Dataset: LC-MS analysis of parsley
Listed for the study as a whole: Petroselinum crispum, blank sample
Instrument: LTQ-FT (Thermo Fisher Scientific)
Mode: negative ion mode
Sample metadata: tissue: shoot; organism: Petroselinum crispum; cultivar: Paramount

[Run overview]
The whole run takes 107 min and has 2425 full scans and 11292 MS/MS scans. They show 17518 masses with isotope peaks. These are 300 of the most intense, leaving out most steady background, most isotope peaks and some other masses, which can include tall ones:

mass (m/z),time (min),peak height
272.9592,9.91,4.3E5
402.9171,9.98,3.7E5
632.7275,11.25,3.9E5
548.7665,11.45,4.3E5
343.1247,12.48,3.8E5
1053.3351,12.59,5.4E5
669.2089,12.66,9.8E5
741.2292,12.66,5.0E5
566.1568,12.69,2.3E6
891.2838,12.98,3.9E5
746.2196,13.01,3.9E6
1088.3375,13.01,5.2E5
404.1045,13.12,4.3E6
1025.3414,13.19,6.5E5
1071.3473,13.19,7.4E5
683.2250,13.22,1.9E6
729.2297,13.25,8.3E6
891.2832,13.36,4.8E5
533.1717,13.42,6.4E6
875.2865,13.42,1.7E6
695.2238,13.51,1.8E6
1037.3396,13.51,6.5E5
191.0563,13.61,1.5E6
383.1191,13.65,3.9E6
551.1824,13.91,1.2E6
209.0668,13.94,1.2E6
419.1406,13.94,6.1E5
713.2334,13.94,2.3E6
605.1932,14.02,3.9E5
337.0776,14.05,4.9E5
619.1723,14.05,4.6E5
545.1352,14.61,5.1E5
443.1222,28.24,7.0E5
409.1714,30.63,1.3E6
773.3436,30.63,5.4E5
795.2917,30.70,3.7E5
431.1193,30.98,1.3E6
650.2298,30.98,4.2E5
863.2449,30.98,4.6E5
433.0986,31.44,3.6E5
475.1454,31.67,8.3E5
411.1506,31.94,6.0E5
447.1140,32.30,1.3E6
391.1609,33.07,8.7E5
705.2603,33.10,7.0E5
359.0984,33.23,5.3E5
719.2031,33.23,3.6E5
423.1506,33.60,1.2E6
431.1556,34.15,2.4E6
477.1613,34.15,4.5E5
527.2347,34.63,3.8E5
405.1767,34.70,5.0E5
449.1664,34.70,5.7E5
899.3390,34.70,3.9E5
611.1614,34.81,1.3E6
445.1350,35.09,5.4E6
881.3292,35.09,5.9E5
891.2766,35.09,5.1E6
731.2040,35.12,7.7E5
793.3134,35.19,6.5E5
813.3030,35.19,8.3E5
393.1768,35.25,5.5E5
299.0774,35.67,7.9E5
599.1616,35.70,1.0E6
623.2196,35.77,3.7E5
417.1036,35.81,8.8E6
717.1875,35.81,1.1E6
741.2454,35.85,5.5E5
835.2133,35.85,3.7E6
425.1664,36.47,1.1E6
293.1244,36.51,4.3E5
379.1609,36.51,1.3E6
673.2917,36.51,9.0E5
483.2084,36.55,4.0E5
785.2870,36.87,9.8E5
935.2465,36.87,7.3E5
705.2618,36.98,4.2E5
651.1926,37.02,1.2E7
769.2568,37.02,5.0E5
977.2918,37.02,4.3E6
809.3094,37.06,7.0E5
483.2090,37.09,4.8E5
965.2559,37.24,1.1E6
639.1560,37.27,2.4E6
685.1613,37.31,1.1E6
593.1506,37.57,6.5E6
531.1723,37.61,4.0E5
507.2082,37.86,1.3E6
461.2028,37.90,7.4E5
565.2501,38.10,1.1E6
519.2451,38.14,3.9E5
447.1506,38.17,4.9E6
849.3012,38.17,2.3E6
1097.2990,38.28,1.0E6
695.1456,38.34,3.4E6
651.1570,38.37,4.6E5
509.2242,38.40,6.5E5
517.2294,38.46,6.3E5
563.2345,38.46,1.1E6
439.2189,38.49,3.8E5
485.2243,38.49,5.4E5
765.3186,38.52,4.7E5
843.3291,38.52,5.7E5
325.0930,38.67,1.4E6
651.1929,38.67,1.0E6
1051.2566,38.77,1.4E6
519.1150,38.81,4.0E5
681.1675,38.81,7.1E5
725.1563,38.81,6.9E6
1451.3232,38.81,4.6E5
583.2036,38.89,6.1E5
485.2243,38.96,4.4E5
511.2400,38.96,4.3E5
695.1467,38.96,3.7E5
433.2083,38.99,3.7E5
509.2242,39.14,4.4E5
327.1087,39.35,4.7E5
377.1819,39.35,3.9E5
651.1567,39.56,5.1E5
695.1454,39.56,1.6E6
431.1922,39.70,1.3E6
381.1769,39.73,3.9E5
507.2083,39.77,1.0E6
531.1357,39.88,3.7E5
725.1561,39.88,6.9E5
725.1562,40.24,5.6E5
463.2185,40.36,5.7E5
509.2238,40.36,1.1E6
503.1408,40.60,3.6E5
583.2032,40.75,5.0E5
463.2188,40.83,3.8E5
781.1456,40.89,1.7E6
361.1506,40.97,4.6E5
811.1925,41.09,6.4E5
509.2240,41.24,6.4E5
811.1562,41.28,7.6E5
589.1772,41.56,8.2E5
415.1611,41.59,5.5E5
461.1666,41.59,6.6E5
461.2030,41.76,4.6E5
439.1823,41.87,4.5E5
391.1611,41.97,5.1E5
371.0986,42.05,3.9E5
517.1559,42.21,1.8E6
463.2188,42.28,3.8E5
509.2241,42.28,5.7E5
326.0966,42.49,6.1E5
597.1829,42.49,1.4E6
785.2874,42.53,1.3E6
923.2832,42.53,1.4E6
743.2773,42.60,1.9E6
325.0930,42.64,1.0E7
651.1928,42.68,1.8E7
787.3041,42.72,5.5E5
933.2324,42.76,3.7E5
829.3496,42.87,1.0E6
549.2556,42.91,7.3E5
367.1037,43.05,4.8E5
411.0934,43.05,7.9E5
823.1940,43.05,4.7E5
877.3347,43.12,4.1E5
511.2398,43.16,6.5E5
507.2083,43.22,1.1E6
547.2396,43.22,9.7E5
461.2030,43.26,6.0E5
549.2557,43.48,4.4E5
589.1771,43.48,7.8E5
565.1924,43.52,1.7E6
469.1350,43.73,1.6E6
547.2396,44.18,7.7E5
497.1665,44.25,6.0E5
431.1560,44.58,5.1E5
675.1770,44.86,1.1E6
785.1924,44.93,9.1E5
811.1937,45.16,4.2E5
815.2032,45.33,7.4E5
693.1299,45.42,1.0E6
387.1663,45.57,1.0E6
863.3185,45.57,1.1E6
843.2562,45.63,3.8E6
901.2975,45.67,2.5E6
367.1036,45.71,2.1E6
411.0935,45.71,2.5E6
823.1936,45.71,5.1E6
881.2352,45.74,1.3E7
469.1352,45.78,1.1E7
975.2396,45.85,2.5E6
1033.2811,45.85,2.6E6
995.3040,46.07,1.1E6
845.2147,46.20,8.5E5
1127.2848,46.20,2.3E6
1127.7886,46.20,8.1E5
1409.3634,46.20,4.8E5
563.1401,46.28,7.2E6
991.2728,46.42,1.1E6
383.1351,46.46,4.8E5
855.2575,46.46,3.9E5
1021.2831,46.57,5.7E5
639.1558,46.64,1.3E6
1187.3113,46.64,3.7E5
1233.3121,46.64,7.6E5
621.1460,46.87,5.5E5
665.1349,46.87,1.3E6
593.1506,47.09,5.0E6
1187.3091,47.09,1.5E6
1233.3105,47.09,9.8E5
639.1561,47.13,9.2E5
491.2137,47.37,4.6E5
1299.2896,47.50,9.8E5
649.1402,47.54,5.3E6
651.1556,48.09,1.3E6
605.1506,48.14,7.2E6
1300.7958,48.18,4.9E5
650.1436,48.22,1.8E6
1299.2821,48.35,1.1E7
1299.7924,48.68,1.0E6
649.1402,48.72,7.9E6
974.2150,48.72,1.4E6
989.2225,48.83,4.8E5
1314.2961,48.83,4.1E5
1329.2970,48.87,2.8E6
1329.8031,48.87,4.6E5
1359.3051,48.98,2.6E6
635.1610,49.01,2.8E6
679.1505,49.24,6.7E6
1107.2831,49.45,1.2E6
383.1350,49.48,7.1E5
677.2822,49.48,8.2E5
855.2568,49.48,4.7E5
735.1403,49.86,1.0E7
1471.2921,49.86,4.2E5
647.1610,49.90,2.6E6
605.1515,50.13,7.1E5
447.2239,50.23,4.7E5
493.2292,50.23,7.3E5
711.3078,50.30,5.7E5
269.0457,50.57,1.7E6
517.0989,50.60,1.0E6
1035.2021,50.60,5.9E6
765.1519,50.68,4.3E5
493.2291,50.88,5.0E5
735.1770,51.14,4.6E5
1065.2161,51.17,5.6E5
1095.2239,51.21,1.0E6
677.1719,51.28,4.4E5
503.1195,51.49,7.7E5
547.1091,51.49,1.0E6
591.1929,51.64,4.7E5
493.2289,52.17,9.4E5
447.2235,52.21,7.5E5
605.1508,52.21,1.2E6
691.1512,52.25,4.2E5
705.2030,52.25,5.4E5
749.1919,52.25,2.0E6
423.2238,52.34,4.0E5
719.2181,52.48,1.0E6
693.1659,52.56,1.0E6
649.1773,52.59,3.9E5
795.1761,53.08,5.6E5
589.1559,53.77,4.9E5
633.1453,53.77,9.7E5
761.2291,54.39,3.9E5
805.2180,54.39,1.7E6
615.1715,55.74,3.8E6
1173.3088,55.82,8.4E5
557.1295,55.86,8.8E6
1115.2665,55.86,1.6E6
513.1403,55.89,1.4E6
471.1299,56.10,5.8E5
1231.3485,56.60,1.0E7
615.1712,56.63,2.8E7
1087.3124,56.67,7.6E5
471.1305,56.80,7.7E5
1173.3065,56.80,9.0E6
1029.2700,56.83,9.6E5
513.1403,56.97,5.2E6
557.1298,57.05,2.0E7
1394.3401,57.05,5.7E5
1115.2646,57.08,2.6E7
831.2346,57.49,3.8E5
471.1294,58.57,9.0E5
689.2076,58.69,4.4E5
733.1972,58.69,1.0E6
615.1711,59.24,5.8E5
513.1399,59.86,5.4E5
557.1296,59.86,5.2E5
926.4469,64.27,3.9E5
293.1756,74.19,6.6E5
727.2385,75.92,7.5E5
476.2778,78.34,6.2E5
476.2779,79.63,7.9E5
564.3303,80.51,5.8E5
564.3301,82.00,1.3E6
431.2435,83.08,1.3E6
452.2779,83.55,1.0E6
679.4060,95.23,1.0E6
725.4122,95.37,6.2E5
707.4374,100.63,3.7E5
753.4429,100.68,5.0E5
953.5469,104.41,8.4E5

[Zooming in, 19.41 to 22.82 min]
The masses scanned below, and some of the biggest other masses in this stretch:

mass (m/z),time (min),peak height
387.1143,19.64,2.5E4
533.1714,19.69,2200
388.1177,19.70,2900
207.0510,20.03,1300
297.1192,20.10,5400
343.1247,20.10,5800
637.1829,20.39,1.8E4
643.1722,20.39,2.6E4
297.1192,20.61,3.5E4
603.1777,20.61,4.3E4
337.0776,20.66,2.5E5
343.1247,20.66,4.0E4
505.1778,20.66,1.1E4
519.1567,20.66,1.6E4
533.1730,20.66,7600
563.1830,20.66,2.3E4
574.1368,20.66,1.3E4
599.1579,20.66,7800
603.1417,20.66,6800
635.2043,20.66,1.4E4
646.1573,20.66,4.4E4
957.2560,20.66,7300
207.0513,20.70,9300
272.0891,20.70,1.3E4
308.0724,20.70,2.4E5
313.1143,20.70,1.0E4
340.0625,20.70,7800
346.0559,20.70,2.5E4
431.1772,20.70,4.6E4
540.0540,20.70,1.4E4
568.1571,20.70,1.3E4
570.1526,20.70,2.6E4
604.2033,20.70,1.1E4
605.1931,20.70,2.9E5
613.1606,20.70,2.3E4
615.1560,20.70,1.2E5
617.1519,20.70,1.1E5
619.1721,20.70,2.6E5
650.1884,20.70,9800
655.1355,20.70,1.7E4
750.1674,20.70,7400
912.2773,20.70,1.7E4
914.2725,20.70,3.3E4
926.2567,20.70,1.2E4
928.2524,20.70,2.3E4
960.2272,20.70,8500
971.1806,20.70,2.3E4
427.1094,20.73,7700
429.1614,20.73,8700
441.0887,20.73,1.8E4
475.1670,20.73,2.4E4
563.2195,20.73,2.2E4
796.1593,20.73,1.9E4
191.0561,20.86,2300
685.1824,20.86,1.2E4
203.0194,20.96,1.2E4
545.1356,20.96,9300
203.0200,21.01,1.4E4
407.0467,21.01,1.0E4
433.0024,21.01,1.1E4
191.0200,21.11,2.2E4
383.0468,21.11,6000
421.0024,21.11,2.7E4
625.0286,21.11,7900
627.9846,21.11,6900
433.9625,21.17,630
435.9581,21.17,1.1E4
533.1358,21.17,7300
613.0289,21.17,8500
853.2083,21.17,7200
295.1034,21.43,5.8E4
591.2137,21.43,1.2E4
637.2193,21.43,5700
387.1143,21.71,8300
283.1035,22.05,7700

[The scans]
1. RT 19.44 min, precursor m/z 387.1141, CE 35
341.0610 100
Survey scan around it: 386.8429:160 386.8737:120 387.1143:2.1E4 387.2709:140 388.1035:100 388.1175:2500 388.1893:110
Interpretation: Best ion formula, uncertain: C13H23O13-. A better scan would help confirm this. Some main peaks are unassigned, so the spectrum may be mixed.

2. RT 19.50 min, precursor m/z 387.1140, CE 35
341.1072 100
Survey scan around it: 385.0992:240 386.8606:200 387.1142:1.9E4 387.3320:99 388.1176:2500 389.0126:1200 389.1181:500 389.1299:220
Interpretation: Best ion formula, uncertain: C13H23O13-. A better scan would help confirm this.

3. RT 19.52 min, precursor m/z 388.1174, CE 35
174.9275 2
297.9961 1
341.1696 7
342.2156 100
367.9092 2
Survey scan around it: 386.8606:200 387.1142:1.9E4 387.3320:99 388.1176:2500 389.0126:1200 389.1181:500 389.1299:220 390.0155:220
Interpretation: Best ion formula, uncertain: C13H23O13-. What was isolated is the M+1 isotope of that ion.

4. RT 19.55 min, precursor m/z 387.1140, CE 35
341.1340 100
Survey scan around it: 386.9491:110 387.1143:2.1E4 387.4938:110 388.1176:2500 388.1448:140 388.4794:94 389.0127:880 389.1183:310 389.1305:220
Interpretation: Best ion formula, uncertain: C13H23O13-. A better scan would help confirm this. Some main peaks are unassigned, so the spectrum may be mixed.

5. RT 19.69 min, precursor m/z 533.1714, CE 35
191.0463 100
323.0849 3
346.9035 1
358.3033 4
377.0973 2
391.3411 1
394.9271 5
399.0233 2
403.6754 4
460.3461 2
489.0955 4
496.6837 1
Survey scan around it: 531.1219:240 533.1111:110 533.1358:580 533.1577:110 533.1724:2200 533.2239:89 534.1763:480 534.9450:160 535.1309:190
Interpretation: Formula candidates: C32H25N2O6- 0.25.

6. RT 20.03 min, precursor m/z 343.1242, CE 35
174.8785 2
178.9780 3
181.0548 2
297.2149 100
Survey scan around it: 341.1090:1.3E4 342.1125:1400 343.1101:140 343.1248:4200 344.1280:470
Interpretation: Best ion formula, uncertain: C12H23O11-. Another ion of the same compound would help confirm this. Some main peaks are unassigned, so the spectrum may be mixed.

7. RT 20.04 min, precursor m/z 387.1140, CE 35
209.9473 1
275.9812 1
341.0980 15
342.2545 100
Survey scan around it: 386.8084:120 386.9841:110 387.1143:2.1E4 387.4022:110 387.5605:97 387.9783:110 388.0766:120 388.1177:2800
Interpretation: Best ion formula, uncertain: C13H23O13-. A better scan would help confirm this. Some main peaks are unassigned, so the spectrum may be mixed.

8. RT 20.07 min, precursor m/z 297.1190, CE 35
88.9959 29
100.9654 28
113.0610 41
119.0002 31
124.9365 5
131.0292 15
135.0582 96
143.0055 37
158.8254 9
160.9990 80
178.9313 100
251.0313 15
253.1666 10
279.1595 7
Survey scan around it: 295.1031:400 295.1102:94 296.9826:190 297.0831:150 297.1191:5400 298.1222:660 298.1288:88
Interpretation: Best ion formula, uncertain: C11H21O9-. A better scan would help confirm this. Some main peaks are unassigned, so the spectrum may be mixed.

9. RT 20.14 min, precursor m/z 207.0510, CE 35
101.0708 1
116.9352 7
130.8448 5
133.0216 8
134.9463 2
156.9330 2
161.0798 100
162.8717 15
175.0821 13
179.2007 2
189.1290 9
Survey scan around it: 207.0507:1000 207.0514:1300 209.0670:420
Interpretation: Best ion formula, uncertain: C7H11O7-. A better scan would help confirm this. Some main peaks are unassigned, so the spectrum may be mixed.

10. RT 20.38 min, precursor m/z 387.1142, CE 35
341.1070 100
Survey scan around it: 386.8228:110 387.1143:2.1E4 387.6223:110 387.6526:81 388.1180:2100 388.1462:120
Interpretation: Best ion formula, uncertain: C13H23O13-. A better scan would help confirm this.

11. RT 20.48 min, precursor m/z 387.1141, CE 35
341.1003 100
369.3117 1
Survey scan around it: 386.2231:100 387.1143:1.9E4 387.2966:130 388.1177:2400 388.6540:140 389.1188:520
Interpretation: The ion is C13H23O13-. A better scan would help confirm this. Some main peaks are unassigned, so the spectrum may be mixed.

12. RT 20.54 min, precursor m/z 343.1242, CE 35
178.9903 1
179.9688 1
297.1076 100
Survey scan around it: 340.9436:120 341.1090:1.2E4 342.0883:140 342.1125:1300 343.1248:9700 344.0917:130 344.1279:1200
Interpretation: Best ion formula, uncertain: C12H23O11-. A better scan would help confirm this. Some main peaks are unassigned, so the spectrum may be mixed.

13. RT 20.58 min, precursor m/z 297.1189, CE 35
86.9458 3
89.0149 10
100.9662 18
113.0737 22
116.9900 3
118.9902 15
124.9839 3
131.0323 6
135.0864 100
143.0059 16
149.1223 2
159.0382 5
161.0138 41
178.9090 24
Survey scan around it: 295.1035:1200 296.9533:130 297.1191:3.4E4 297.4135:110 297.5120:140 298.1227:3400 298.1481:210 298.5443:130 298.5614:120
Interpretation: The ion is C11H21O9-. A better scan would help confirm this. Some main peaks are unassigned, so the spectrum may be mixed.

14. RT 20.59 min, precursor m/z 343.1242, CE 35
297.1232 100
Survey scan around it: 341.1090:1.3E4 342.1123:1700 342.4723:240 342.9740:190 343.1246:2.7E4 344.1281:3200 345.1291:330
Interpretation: Best ion formula, uncertain: C12H23O11-. A better scan would help confirm this.

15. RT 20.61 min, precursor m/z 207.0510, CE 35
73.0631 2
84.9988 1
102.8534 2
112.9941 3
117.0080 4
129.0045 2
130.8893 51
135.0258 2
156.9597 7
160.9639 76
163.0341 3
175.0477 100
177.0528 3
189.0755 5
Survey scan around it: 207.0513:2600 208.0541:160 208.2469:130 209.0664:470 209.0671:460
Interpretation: Best ion formula, uncertain: C7H11O7-. Some main peaks are unassigned, so the spectrum may be mixed.

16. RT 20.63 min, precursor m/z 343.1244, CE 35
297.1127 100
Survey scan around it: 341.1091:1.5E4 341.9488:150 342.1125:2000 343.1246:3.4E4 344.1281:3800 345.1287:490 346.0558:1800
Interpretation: Best ion formula, uncertain: C12H23O11-. A better scan would help confirm this. Some main peaks are unassigned, so the spectrum may be mixed.

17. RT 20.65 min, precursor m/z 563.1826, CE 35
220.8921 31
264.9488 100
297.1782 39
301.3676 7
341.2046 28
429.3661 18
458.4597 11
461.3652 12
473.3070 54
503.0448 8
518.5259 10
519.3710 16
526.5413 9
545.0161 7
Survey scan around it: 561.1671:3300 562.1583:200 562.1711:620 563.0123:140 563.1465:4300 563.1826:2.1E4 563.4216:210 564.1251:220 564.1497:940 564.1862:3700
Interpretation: Best ion formula, uncertain: C20H35O18-. Another ion of the same compound would help confirm this. Some main peaks are unassigned, so the spectrum may be mixed.

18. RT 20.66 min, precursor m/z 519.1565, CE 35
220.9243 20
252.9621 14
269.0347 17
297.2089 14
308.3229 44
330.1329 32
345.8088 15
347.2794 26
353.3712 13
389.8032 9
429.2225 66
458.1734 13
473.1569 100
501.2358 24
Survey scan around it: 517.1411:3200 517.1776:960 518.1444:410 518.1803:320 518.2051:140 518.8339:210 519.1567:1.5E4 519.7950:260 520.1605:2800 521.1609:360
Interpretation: Best ion formula, uncertain: C18H31O17-. Some main peaks are unassigned, so the spectrum may be mixed.

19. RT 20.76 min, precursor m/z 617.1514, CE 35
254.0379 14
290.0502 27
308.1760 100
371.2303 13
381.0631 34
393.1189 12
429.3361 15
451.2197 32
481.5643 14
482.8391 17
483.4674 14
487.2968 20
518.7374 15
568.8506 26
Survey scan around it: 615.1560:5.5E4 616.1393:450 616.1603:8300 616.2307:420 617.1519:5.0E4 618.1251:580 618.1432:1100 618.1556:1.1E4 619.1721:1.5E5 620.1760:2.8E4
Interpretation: Formula candidates: C21H35N2O15P2- 0.16.

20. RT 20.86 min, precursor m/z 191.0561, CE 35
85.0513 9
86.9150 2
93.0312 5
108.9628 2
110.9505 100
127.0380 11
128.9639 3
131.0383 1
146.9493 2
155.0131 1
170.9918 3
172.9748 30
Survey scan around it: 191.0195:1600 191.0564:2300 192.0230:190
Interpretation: Best ion formula, uncertain: C7H11O6-. Some main peaks are unassigned, so the spectrum may be mixed.

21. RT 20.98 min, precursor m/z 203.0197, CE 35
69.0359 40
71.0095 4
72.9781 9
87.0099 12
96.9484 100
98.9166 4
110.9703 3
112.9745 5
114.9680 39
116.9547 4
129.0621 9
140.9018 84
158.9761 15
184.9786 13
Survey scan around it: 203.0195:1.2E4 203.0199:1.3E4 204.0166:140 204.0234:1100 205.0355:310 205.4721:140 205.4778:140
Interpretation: Likely inorganic or metal-containing ion. Estimated probability 0.65. The spectrum may be mixed.

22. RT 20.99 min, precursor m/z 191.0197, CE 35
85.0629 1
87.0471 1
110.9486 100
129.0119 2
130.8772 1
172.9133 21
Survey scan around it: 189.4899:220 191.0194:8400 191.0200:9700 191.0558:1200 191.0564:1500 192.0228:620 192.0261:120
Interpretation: Best ion formula, uncertain: C6H7O7-. Some main peaks are unassigned, so the spectrum may be mixed. The spectrum may be mixed.

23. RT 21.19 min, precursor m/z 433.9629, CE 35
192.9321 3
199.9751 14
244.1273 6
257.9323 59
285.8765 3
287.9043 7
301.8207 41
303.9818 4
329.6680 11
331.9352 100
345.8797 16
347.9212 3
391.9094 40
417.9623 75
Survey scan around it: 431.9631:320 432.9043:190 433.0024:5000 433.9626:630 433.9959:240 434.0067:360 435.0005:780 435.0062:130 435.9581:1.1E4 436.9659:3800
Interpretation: Likely inorganic or metal-containing ion. Estimated probability 0.65.

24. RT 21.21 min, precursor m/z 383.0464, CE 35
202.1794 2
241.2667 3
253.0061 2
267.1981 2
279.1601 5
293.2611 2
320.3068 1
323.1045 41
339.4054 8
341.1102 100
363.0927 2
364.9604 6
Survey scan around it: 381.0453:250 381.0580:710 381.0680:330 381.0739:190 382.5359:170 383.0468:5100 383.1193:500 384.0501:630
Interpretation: Best ion formula, uncertain: C12H15O14-. Another ion of the same compound would help confirm this. Some main peaks are unassigned, so the spectrum may be mixed.

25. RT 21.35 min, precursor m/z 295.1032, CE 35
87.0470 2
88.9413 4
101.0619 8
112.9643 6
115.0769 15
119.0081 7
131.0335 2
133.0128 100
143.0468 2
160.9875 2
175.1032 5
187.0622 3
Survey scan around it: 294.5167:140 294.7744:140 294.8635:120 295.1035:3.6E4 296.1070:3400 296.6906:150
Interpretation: The ion is C11H19O9-. A better scan would help confirm this.

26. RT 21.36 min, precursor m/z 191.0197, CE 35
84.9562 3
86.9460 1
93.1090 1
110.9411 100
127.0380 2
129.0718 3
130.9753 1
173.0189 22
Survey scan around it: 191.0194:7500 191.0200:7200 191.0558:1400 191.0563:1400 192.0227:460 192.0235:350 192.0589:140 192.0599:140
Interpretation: Likely inorganic or metal-containing ion. Estimated probability 0.80. The spectrum may be mixed.

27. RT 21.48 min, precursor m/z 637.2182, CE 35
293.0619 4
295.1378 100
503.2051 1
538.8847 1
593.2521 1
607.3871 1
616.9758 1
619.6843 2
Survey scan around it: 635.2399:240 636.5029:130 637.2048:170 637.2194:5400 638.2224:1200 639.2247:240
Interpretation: Formula candidates: C36H33N2O9- 0.28.

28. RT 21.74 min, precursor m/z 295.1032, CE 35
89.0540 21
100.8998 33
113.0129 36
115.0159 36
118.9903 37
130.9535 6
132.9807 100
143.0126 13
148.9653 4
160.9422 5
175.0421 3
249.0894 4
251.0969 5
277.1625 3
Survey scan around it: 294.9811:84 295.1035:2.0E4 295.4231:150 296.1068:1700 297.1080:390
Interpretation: The ion is C11H19O9-. A better scan would help confirm this. Some main peaks are unassigned, so the spectrum may be mixed.

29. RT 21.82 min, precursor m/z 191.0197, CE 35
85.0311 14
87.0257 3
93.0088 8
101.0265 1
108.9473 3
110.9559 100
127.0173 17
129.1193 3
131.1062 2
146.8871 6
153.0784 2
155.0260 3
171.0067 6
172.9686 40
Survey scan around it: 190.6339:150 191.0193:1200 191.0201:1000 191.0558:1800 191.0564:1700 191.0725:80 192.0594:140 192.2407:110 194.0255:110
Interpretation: Likely inorganic or metal-containing ion. Estimated probability 0.80. The spectrum may be mixed.

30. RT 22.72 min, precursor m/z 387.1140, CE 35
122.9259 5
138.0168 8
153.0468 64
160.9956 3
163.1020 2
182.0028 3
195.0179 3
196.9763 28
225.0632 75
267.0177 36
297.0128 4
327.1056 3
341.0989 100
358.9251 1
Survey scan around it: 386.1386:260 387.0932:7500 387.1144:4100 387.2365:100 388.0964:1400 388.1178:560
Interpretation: The ion is C13H23O13-. Another ion of the same compound would help confirm this. Some main peaks are unassigned, so the spectrum may be mixed. The spectrum may be mixed.

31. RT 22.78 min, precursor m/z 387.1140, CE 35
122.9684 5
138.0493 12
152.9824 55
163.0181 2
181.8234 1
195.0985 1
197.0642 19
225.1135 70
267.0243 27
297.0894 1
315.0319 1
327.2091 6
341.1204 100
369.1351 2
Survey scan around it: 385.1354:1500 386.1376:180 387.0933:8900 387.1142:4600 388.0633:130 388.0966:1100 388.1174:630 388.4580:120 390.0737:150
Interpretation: Best ion formula, uncertain: C13H23O13-. Another ion of the same compound would help confirm this. Some main peaks are unassigned, so the spectrum may be mixed. The spectrum may be mixed.

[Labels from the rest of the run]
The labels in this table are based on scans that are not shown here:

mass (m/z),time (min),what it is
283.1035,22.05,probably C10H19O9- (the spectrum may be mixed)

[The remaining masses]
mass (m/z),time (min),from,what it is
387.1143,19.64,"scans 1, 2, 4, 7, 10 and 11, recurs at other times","tentatively C13H23O13- (the spectrum may be mixed) (perhaps background, or a peak's tail)"
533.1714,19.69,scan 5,not assigned
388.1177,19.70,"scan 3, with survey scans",probably an isotope peak of 387.1143
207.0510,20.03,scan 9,tentatively C7H11O7- (the spectrum may be mixed)
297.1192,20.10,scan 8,tentatively C11H21O9- (the spectrum may be mixed)
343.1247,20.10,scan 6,tentatively C12H23O11- (the spectrum may be mixed)
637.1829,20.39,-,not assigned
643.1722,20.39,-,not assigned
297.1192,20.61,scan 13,probably C11H21O9- (the spectrum may be mixed)
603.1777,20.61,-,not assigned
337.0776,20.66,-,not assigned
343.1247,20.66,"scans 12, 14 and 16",tentatively C12H23O11- (the spectrum may be mixed)
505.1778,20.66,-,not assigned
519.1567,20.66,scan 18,tentatively C18H31O17- (the spectrum may be mixed)
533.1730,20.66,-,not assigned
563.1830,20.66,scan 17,tentatively C20H35O18- (the spectrum may be mixed)
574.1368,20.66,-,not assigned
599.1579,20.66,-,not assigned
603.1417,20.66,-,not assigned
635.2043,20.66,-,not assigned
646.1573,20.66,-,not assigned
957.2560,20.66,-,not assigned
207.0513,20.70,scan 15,tentatively C7H11O7- (the spectrum may be mixed)
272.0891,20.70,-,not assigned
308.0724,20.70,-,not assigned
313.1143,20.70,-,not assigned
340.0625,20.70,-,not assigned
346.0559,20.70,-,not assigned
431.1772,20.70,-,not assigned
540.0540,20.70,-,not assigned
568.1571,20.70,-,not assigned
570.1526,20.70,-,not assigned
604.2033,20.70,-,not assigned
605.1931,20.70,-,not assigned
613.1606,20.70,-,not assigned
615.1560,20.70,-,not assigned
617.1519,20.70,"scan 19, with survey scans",probably an isotope peak of 615.1560
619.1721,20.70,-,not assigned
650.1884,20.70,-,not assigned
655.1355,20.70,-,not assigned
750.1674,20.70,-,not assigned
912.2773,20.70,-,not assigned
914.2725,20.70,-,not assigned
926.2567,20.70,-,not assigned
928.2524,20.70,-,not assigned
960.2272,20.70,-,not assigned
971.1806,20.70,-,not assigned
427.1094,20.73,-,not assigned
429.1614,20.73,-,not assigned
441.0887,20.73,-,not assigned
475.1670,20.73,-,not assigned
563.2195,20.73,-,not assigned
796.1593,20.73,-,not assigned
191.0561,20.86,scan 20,tentatively C7H11O6- (the spectrum may be mixed)
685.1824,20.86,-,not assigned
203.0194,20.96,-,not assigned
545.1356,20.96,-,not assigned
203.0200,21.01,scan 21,probably an inorganic or metal-containing ion
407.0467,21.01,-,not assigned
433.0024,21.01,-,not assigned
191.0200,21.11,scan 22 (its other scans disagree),tentatively C6H7O7- (the spectrum may be mixed)
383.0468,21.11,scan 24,tentatively C12H15O14- (the spectrum may be mixed)
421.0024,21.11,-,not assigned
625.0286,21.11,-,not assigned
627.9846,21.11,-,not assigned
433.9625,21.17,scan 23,probably an inorganic or metal-containing ion
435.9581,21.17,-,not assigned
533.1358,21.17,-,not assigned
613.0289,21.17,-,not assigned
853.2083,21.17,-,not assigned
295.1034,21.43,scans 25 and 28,probably C11H19O9-
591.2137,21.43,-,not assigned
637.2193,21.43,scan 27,not assigned
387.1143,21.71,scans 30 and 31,probably C13H23O13- (the spectrum may be mixed)